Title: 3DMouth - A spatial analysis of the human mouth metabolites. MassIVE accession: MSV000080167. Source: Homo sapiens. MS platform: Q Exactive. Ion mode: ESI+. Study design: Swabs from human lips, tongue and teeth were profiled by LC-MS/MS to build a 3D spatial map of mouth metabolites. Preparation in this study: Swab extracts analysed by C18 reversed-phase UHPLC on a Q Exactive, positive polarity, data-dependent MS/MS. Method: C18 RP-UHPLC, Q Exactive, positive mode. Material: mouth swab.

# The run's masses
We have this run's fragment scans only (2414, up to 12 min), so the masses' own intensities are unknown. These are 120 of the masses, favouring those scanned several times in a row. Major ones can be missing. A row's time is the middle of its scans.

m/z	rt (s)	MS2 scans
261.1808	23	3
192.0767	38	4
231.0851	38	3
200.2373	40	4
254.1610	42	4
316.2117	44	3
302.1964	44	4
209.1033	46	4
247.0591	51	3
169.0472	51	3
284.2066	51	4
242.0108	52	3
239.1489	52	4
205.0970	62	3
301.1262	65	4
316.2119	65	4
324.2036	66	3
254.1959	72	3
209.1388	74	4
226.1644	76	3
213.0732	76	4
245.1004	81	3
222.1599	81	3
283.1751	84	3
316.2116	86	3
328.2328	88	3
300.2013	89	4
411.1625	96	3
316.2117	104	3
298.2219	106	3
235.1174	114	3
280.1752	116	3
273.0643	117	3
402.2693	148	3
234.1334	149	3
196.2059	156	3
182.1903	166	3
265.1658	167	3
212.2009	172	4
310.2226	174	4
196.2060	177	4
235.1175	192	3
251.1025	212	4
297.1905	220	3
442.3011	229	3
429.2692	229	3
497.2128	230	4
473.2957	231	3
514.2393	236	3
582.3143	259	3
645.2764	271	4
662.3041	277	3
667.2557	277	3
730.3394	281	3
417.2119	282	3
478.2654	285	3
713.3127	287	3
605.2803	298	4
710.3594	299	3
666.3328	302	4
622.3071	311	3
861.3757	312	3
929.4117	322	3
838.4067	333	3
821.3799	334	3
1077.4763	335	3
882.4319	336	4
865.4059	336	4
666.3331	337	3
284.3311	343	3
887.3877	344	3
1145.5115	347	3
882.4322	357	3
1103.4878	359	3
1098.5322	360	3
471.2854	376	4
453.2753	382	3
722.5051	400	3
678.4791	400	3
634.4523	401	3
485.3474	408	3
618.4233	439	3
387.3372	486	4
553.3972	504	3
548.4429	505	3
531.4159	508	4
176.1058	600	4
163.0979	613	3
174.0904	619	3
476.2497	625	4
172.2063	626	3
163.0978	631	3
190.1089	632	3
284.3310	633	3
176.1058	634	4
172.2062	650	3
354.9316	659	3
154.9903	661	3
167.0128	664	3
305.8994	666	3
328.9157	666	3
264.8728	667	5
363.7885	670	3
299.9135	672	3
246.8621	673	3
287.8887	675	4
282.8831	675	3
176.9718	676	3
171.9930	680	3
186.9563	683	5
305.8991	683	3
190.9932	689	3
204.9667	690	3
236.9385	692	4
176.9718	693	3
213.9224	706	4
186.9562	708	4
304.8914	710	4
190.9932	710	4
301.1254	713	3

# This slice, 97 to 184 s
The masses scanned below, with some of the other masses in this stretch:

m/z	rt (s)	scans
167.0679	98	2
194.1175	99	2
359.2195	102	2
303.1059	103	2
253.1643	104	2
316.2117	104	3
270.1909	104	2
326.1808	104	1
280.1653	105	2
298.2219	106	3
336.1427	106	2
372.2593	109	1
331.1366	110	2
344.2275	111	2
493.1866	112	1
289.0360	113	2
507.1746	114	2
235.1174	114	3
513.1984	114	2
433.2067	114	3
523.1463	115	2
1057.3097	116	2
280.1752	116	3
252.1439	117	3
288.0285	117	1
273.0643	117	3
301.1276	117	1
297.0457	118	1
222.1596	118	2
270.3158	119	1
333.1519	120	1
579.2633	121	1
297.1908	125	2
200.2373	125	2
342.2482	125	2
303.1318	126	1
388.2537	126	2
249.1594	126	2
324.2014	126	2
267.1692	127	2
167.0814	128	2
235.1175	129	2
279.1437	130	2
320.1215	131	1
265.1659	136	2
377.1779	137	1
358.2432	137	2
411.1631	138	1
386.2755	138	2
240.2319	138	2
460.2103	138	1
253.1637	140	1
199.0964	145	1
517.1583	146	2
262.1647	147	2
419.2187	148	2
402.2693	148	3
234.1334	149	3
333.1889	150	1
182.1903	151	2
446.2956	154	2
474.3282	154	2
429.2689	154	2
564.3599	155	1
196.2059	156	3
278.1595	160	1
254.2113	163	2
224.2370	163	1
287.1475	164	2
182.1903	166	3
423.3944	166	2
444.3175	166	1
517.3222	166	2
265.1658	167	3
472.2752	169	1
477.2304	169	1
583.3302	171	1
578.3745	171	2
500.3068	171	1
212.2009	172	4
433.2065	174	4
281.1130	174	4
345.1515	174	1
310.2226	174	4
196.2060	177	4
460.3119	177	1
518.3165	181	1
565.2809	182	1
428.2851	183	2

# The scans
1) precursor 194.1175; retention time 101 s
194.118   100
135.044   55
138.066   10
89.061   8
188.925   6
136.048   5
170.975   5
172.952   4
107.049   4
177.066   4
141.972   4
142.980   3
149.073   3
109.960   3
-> The ion is C11H16NO2+.
Fragment ions: 194.118 C11H16NO2+ precursor | 135.044 C8H7O2+ loss of C3H9N | 107.049 C7H7O+ loss of C4H9NO

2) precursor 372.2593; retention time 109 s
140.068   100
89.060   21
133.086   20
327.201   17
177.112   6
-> The ion is C16H38NO8+. This scan alone may not settle the call. Some main peaks are unassigned, so the spectrum may be mixed.

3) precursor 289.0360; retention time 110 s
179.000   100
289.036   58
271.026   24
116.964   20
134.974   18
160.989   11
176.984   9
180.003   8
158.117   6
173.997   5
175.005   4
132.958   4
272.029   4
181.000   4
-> Reads as metal adduct ion.

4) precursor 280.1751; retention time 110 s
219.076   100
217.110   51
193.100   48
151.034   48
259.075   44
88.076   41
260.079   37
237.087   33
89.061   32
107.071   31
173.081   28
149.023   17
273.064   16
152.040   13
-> Ion formula probably C12H26NO6+. This scan alone may not settle the call. Some main peaks are unassigned, so the spectrum may be mixed.

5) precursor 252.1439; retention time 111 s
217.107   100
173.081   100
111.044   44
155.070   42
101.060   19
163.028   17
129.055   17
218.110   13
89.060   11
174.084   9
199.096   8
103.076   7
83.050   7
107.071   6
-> Tentatively 6-[2-(2-hydroxyethoxy)ethoxy]-6-oxohexanoic acid, O=C(O)CCCCC(=O)OCCOCCO or a related isomer (C10H18O6, [M+NH4]+).
Fragment ions: 217.107 C10H17O5+ loss of H2O + NH3 | 199.096 C10H15O4+ loss of 2 H2O + NH3 | 129.055 C6H9O3+ | 111.044 C6H7O2+ | 107.071 C4H11O3+ loss of C6H11NO3 | 103.076 C5H11O2+ loss of C5H11NO4 | 101.060 C5H9O2+ loss of C5H13NO4 | 89.060 C4H9O2+ loss of C6H13NO4 | 83.050 C5H7O+
Possible structures for C10H18O6 [M+NH4]+ (probability): 41% 6-[2-(2-hydroxyethoxy)ethoxy]-6-oxohexanoic acid, O=C(O)CCCCC(=O)OCCOCCO | 22% bis(2-hydroxyethyl) hexanedioate, O=C(CCCCC(=O)OCCO)OCCO | 4% bis(2-hydroxyethyl) 3-methylpentanedioate, CC(CC(=O)OCCO)CC(=O)OCCO | 33% none of these

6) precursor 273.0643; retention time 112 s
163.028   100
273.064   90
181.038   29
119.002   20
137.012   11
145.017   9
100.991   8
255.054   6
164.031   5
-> Tentative formulas, best first: C9H13N4O4S+, score 0.22.

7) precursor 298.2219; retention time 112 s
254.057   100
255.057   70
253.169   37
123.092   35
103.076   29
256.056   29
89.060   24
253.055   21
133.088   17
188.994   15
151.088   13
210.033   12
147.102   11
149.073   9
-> Ion formula probably C13H32NO6+. This scan alone may not settle the call. Some main peaks are unassigned, so the spectrum may be mixed.

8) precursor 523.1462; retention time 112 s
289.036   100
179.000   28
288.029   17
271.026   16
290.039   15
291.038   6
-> Tentative formulas, best first: C23H28N2O10P+, score 0.09.

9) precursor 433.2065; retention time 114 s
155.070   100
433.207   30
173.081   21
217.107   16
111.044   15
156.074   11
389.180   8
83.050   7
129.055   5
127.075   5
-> Tentatively 1,4,7,14,17,20-hexaoxacyclohexacosane-8,13,21,26-tetrone, O=C1CCCCC(=O)OCCOCCOC(=O)CCCCC(=O)OCCOCCO1 (C20H32O10, [M+H]+). Class: Carboxylic acids and derivatives.
Fragment ions: 433.207 C20H33O10+ precursor | 389.180 C18H29O9+ loss of C2H4O | 217.107 C10H17O5+ | 129.055 C6H9O3+ | 127.075 C7H11O2+ | 111.044 C6H7O2+ | 83.050 C5H7O+
Possible structures for C20H32O10 [M+H]+ (probability): 67% 1,4,7,14,17,20-hexaoxacyclohexacosane-8,13,21,26-tetrone, O=C1CCCCC(=O)OCCOCCOC(=O)CCCCC(=O)OCCOCCO1 | 33% none of these

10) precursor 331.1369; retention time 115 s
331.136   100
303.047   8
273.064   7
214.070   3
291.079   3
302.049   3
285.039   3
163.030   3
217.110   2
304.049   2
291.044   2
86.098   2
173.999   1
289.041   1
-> Fragments with one fitting formula: 86.098 C5H12N+.

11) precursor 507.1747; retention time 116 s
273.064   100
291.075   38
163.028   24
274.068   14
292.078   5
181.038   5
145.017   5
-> Tentative formulas, best first: C19H31N4O10S+, score 0.09.

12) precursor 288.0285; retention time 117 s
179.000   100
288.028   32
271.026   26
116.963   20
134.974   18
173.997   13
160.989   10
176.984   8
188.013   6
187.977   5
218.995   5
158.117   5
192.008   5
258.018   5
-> Likely iron adduct ion: FeC10H16O6+.

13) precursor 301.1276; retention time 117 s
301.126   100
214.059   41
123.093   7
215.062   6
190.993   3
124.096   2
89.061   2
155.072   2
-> Ion C13H18N4NaO3+, likely [M+Na]+ of C13H18N4O3; structure open. This ion alone may not settle the call.
Fragment ions: 301.126 C13H18N4NaO3+ precursor | 214.059 C9H9N3NaO2+ loss of C4H9NO | 123.093 C7H11N2+ loss of C6H7N2NaO3

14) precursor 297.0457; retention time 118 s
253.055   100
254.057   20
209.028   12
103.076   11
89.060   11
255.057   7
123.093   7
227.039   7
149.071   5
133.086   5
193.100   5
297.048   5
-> Precursor loses CO2 to 253.055. Fragments with one fitting formula: 89.060 C4H9O2+. Tentative formulas, best first: C12H14N2O3PS+, score 0.52. If right, neutral C12H13N2O3PS, [M+H]+.

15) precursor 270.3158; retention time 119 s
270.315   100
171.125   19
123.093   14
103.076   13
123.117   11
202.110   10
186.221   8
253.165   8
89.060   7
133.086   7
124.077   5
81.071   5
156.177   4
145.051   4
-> Ion formula probably C18H40N+.

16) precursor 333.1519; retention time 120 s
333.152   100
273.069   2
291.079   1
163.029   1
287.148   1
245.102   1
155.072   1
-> Ion formula probably C13H26NaO8+. This scan alone may not settle the call.

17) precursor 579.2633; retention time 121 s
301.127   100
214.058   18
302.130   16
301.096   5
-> Appears at about the same time as scan 13, and together they fit one molecule, C13H18N4O3, as [M+Na]+ there and [2M+Na]+ here. So this ion is probably C26H36N8NaO6+.

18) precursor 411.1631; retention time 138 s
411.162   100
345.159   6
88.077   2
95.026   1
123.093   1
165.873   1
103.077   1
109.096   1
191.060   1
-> Ion formula probably C18H28NaO9+. This ion alone may not settle the call.

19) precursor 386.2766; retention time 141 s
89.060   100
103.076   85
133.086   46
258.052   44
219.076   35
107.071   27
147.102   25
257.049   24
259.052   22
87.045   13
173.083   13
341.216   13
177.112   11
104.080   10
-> Ion C17H40NO8+, likely [M+NH4]+ of C17H36O8; structure open. Class: Organooxygen compounds. This scan alone may not settle the call.
Fragment ions: 341.216 C15H33O8+ loss of C2H7N | 177.112 C8H17O4+ | 147.102 C7H15O3+ | 107.071 C4H11O3+ | 103.076 C5H11O2+ | 89.060 C4H9O2+ | 87.045 C4H7O2+

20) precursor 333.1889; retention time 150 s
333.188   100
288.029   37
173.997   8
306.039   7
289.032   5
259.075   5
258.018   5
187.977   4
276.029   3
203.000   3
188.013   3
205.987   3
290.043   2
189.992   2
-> The ion is C14H30NaO7+. This ion alone may not settle the call.

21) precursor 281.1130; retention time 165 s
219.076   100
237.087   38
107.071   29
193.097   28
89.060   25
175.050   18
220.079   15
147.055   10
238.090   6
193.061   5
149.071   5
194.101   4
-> Fragments with one fitting formula: 107.071 C4H11O3+, 89.060 C4H9O2+. Tentative formulas, best first: C13H17N2O5+, score 0.43.

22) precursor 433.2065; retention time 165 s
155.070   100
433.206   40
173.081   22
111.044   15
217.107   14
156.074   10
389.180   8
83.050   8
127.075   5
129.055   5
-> Ion C18H34NaO10+, likely [M+Na]+ of C18H34O10; structure open. This ion alone may not settle the call.
Fragment ions: 433.206 C18H34NaO10+ precursor | 129.055 C6H9O3+ | 127.075 C7H11O2+ | 111.044 C6H7O2+ | 83.050 C5H7O+

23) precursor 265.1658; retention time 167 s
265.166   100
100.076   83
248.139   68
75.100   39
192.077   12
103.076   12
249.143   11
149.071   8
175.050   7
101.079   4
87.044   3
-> Ion C13H21N4O2+, likely [M+H]+ of C13H20N4O2; structure open.
Fragment ions: 265.166 C13H21N4O2+ precursor | 248.139 C13H18N3O2+ loss of NH3 | 192.077 C9H10N3O2+ loss of C4H11N | 149.071 C8H9N2O+ loss of C5H12N2O | 103.076 C5H11O2+ loss of C8H10N4 | 100.076 C5H10NO+ loss of C8H11N3O | 87.044 C4H7O2+ loss of C9H14N4

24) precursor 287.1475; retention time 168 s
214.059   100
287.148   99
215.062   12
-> Elutes with scan 23, and the two masses fit one molecule, C13H20N4O2, as [M+H]+ there and [M+Na]+ here. So this ion is probably C13H20N4NaO2+.
Fragment ions: 287.148 C13H20N4NaO2+ precursor | 214.059 C9H9N3NaO2+ loss of C4H11N

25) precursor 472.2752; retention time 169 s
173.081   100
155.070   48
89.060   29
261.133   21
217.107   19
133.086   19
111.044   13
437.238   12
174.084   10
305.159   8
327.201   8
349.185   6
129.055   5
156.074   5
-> Tentatively O=C(O)CCCCC(=O)OCCOCCOCCOCCOCCOCCOCCO or a related isomer (C20H38O11, [M+NH4]+).
Fragment ions: 437.238 C20H37O10+ loss of H2O + NH3 | 327.201 C14H31O8+ loss of C6H11NO3 | 217.107 C10H17O5+ | 129.055 C6H9O3+ | 111.044 C6H7O2+ | 89.060 C4H9O2+
Possible structures for C20H38O11 [M+NH4]+ (probability): 42% O=C(O)CCCCC(=O)OCCOCCOCCOCCOCCOCCOCCO | 58% none of these

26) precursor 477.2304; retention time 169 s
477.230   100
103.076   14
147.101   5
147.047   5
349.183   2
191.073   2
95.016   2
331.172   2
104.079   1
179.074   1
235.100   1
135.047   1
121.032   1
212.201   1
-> Elutes with scan 25, and together they fit one molecule, C20H38O11, as [M+NH4]+ there and [M+Na]+ here. Tentatively O=C(O)CCCCC(=O)OCCOCCOCCOCCOCCOCCOCCO or a related isomer (C20H38O11, [M+Na]+). This ion alone may not settle the call.
Fragment ions: 477.230 C20H38NaO11+ precursor | 349.183 C14H30NaO8+ loss of C6H8O3 | 331.172 C14H28NaO7+ loss of C6H10O4 | 235.100 C13H15O4+ | 147.101 C7H15O3+ | 103.076 C5H11O2+

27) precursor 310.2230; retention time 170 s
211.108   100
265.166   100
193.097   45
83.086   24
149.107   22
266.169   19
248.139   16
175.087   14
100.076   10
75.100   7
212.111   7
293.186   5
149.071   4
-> The ion is C14H32NO6+. Class: Organooxygen compounds. This scan alone may not settle the call.
Fragment ions: 265.166 C12H25O6+ loss of C2H7N | 83.086 C6H11+

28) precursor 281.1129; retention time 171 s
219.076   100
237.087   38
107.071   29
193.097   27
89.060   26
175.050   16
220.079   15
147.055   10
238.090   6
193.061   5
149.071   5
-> Tentative formulas, best first: C13H17N2O5+, score 0.69. If right, neutral C13H16N2O5, [M+H]+. Assuming C13H17N2O5+: fragments: 237.087 C11H13N2O4+, 219.076 C11H11N2O3+, 193.097 C10H13N2O2+, 193.061 C9H9N2O3+, 175.050 C9H7N2O2+, 149.071 C8H9N2O+, 147.055 C8H7N2O+, 107.071 C4H11O3+, 89.060 C4H9O2+.

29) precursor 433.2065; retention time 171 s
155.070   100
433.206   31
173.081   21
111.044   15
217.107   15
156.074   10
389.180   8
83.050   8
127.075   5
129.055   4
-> Tentatively 1,4,7,14,17,20-hexaoxacyclohexacosane-8,13,21,26-tetrone, O=C1CCCCC(=O)OCCOCCOC(=O)CCCCC(=O)OCCOCCO1 (C20H32O10, [M+H]+). Class: Carboxylic acids and derivatives.
Fragment ions: 433.206 C20H33O10+ precursor | 389.180 C18H29O9+ loss of C2H4O | 217.107 C10H17O5+ | 129.055 C6H9O3+ | 127.075 C7H11O2+ | 111.044 C6H7O2+ | 83.050 C5H7O+
Possible structures for C20H32O10 [M+H]+ (probability): 67% 1,4,7,14,17,20-hexaoxacyclohexacosane-8,13,21,26-tetrone, O=C1CCCCC(=O)OCCOCCOC(=O)CCCCC(=O)OCCOCCO1 | 33% none of these

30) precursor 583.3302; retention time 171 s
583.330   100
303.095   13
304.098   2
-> Tentatively COCCOCCOCCOCCOCCOCCOCCOCCOCCOCCOCCOCCO (C25H52O13, [M+Na]+). Class: Organooxygen compounds. This ion alone may not settle the call.
Fragment ions: 583.330 C25H52NaO13+ precursor | 303.095 C9H19O11+

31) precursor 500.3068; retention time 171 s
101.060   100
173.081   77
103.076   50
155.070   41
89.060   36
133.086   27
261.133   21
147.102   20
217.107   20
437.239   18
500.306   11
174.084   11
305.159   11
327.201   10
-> Tentatively CCOCCOCCOCCOCCOCCOCCOCCOC(=O)CCCCC(=O)O or a related isomer (C22H42O11, [M+NH4]+).
Fragment ions: 500.306 C22H46NO11+ precursor | 437.239 C20H37O10+ | 327.201 C14H31O8+ loss of C8H15NO3 | 261.133 C12H21O6+ | 217.107 C10H17O5+ | 147.102 C7H15O3+ | 103.076 C5H11O2+ | 101.060 C5H9O2+ | 89.060 C4H9O2+
Possible structures for C22H42O11 [M+NH4]+ (probability): 35% CCOCCOCCOCCOCCOCCOCCOCCOC(=O)CCCCC(=O)O | 65% none of these

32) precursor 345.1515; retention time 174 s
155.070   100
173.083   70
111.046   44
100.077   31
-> Ion formula probably C16H25O8+. Possibly formed in the source.
Fragment ions: 111.046 C6H7O2+

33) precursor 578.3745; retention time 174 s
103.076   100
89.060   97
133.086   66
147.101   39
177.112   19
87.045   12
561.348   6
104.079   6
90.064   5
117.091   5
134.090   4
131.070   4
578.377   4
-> Comes out with scan 30, and the two masses fit one molecule, C25H52O13, as [M+Na]+ there and [M+NH4]+ here. Likely COCCOCCOCCOCCOCCOCCOCCOCCOCCOCCOCCOCCO (C25H52O13, [M+NH4]+). Class: Organooxygen compounds.
Fragment ions: 578.377 C25H56NO13+ precursor | 561.348 C25H53O13+ loss of NH3 | 177.112 C8H17O4+ | 147.101 C7H15O3+ from *CCOCCOCCOC | 131.070 C6H11O3+ | 117.091 C6H13O2+ | 103.076 C5H11O2+ from *CCOCCOC | 89.060 C4H9O2+ | 87.045 C4H7O2+
Possible structures for C25H52O13 [M+NH4]+ (probability): 70% COCCOCCOCCOCCOCCOCCOCCOCCOCCOCCOCCOCCO | 30% none of these

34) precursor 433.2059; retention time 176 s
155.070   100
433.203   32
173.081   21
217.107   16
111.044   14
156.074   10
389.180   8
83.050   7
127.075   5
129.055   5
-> Tentatively 1,4,7,14,17,20-hexaoxacyclohexacosane-8,13,21,26-tetrone, O=C1CCCCC(=O)OCCOCCOC(=O)CCCCC(=O)OCCOCCO1 (C20H32O10, [M+H]+). Class: Carboxylic acids and derivatives.
Fragment ions: 389.180 C18H29O9+ loss of C2H4O | 217.107 C10H17O5+ | 129.055 C6H9O3+ | 127.075 C7H11O2+ | 111.044 C6H7O2+ | 83.050 C5H7O+
Possible structures for C20H32O10 [M+H]+ (probability): 67% 1,4,7,14,17,20-hexaoxacyclohexacosane-8,13,21,26-tetrone, O=C1CCCCC(=O)OCCOCCOC(=O)CCCCC(=O)OCCOCCO1 | 33% none of these

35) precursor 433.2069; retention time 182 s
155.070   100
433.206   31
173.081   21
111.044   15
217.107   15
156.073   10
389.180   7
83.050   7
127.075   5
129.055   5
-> Tentatively 1,4,7,14,17,20-hexaoxacyclohexacosane-8,13,21,26-tetrone, O=C1CCCCC(=O)OCCOCCOC(=O)CCCCC(=O)OCCOCCO1 (C20H32O10, [M+H]+). Class: Carboxylic acids and derivatives.
Fragment ions: 433.206 C20H33O10+ precursor | 389.180 C18H29O9+ loss of C2H4O | 217.107 C10H17O5+ | 129.055 C6H9O3+ | 127.075 C7H11O2+ | 111.044 C6H7O2+ | 83.050 C5H7O+
Possible structures for C20H32O10 [M+H]+ (probability): 67% 1,4,7,14,17,20-hexaoxacyclohexacosane-8,13,21,26-tetrone, O=C1CCCCC(=O)OCCOCCOC(=O)CCCCC(=O)OCCOCCO1 | 33% none of these

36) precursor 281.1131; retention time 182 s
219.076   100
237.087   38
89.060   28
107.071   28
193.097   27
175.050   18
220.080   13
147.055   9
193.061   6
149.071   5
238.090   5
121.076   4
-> Ion formula probably C13H17N2O5+. Class: Benzene and substituted derivatives. This scan alone may not settle the call.
Fragment ions: 237.087 C11H13N2O4+ loss of C2H4O | 219.076 C11H11N2O3+ loss of C2H6O2 | 193.097 C10H13N2O2+ loss of C3H4O3 | 193.061 C9H9N2O3+ loss of C4H8O2 | 175.050 C9H7N2O2+ loss of C4H10O3 | 149.071 C8H9N2O+ loss of C5H8O4 | 147.055 C8H7N2O+ loss of C5H10O4 | 121.076 C7H9N2+ loss of C6H8O5 | 107.071 C4H11O3+ loss of C9H6N2O2 | 89.060 C4H9O2+ loss of C9H8N2O3
Possible structures (probability): 27% Cc1ccc(NC(=O)OCCO)cc1NC(=O)OCCO as [M+H-H2O]+ | 3% C=COC(=O)Nc1cc(NC(=O)OCCO)ccc1C as [M+H]+ (in silico) | 70% none of these

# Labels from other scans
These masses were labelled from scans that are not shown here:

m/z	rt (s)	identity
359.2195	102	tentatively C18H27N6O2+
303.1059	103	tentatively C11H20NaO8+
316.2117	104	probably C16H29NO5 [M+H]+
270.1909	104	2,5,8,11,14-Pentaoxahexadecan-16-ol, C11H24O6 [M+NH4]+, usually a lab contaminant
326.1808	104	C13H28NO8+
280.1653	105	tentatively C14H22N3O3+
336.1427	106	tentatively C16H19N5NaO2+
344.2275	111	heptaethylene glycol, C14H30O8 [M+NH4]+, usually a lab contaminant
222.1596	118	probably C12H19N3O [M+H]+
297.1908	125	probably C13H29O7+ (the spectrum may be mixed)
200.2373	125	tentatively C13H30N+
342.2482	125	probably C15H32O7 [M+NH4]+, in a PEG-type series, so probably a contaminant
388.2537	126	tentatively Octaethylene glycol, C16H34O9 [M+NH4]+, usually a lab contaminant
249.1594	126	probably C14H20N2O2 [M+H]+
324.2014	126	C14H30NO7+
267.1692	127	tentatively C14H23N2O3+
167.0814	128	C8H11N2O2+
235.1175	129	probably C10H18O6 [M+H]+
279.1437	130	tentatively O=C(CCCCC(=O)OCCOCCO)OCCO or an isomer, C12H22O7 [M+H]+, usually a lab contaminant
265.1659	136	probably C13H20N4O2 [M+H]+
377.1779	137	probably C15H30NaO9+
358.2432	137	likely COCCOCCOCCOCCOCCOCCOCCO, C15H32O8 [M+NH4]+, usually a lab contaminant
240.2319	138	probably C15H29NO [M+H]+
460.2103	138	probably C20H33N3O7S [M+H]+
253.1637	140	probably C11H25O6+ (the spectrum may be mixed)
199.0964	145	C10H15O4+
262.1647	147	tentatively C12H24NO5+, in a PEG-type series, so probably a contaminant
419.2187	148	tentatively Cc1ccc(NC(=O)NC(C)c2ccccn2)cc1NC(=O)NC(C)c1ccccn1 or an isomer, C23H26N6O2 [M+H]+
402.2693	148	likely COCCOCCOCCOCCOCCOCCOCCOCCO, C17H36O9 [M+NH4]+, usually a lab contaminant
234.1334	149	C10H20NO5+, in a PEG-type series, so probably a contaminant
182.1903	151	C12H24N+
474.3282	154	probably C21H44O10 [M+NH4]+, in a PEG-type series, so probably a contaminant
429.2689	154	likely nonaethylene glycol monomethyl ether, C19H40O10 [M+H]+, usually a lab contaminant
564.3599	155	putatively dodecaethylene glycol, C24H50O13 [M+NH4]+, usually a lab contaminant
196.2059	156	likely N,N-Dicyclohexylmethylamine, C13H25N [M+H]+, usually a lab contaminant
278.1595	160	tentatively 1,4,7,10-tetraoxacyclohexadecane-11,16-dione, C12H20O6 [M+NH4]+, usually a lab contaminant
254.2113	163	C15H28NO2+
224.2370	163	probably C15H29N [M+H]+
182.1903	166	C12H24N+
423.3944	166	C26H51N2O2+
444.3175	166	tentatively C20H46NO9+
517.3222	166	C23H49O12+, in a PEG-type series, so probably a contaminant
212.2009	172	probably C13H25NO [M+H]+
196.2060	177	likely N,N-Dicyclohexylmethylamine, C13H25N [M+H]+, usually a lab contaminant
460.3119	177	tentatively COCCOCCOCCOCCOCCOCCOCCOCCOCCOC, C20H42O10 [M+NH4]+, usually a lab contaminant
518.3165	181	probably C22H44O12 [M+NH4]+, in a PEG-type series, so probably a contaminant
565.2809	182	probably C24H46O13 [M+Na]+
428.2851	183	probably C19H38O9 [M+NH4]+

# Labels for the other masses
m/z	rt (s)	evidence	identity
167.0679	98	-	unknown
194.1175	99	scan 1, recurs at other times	C11H16NO2+ (perhaps background, or a peak's tail)
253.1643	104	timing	probably [M+H]+ of the molecule that gives 270.1909 (2,5,8,11,14-Pentaoxahexadecan-16-ol), usually a lab contaminant
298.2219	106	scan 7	tentatively C13H32NO6+ (the spectrum may be mixed), in a PEG-type series, so probably a contaminant
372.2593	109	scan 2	probably C16H38NO8+ (the spectrum may be mixed), in a PEG-type series, so probably a contaminant
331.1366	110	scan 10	unknown
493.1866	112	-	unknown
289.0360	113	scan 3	probably a metal adduct ion
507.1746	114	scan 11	unknown
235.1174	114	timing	probably [M+H]+ of the molecule that gives 252.1439 (C10H18O6), usually a lab contaminant
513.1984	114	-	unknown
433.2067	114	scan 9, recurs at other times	tentatively 1,4,7,14,17,20-hexaoxacyclohexacosane-8,13,21,26-tetrone, C20H32O10 [M+H]+, usually a lab contaminant (perhaps background, or a peak's tail)
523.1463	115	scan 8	unknown
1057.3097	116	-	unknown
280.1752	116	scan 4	tentatively C12H26NO6+ (the spectrum may be mixed)
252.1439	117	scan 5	tentatively 6-[2-(2-hydroxyethoxy)ethoxy]-6-oxohexanoic acid or an isomer, C10H18O6 [M+NH4]+, usually a lab contaminant
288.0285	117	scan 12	probably an iron adduct ion
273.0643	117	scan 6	unknown
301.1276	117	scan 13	probably C13H18N4O3 [M+Na]+
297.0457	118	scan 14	unknown
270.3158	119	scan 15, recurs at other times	tentatively C18H40N+ (perhaps background, or a peak's tail)
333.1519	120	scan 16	tentatively C13H26NaO8+
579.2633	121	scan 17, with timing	probably [2M+Na]+ of the molecule that gives 301.1276 (C13H18N4O3)
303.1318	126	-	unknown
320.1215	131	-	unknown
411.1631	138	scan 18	tentatively C18H28NaO9+
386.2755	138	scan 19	probably C17H36O8 [M+NH4]+, in a PEG-type series, so probably a contaminant
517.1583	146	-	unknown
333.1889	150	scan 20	probably C14H30NaO7+
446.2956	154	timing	probably [M+NH4]+ of the molecule that gives 429.2689 (likely nonaethylene glycol monomethyl ether), usually a lab contaminant
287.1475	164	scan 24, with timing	probably [M+Na]+ of the molecule that gives 265.1658 (C13H20N4O2)
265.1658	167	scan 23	probably C13H20N4O2 [M+H]+
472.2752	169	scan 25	tentatively O=C(O)CCCCC(=O)OCCOCCOCCOCCOCCOCCOCCO or an isomer, C20H38O11 [M+NH4]+, usually a lab contaminant
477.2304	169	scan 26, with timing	probably [M+Na]+ of the molecule that gives 472.2752 (tentatively O=C(O)CCCCC(=O)OCCOCCOCCOCCOCCOCCOCCO or an isomer), usually a lab contaminant
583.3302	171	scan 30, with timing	probably [M+Na]+ of the molecule that gives 578.3745 (likely COCCOCCOCCOCCOCCOCCOCCOCCOCCOCCOCCOCCO), usually a lab contaminant
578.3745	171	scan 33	likely COCCOCCOCCOCCOCCOCCOCCOCCOCCOCCOCCOCCO, C25H52O13 [M+NH4]+, usually a lab contaminant
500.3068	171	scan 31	tentatively CCOCCOCCOCCOCCOCCOCCOCCOC(=O)CCCCC(=O)O or an isomer, C22H42O11 [M+NH4]+, usually a lab contaminant
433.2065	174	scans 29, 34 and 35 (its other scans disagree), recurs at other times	tentatively 1,4,7,14,17,20-hexaoxacyclohexacosane-8,13,21,26-tetrone, C20H32O10 [M+H]+, usually a lab contaminant (perhaps background, or a peak's tail)
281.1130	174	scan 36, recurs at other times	tentatively C13H17N2O5+ (perhaps background, or a peak's tail)
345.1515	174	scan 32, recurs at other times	tentatively C16H25O8+ (perhaps background, or a peak's tail)
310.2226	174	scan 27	probably C14H32NO6+, in a PEG-type series, so probably a contaminant

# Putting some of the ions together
- At 104 s, 2 masses probably come from one molecule, 2,5,8,11,14-Pentaoxahexadecan-16-ol (C11H24O6), usually a lab contaminant: 270.1909 [M+NH4]+ and 253.1643 [M+H]+.
- At 117 s, 2 masses probably come from one molecule, tentatively 6-[2-(2-hydroxyethoxy)ethoxy]-6-oxohexanoic acid or an isomer (C10H18O6), usually a lab contaminant: 252.1439 [M+NH4]+ and 235.1174 [M+H]+.
- At 117 s, 2 masses probably come from one molecule, C13H18N4O3: 301.1276 [M+Na]+ and 579.2633 [2M+Na]+.
- At 154 s, 2 masses probably come from one molecule, likely nonaethylene glycol monomethyl ether (C19H40O10), usually a lab contaminant: 429.2689 [M+H]+ and 446.2956 [M+NH4]+.
- At 167 s, 2 masses probably come from one molecule, C13H20N4O2: 265.1658 [M+H]+ and 287.1475 [M+Na]+.
- At 169 s, 2 masses probably come from one molecule, tentatively O=C(O)CCCCC(=O)OCCOCCOCCOCCOCCOCCOCCO or an isomer (C20H38O11), usually a lab contaminant: 472.2752 [M+NH4]+ and 477.2304 [M+Na]+.
- At 171 s, 2 masses probably come from one molecule, likely COCCOCCOCCOCCOCCOCCOCCOCCOCCOCCOCCOCCO (C25H52O13), usually a lab contaminant: 578.3745 [M+NH4]+ and 583.3302 [M+Na]+.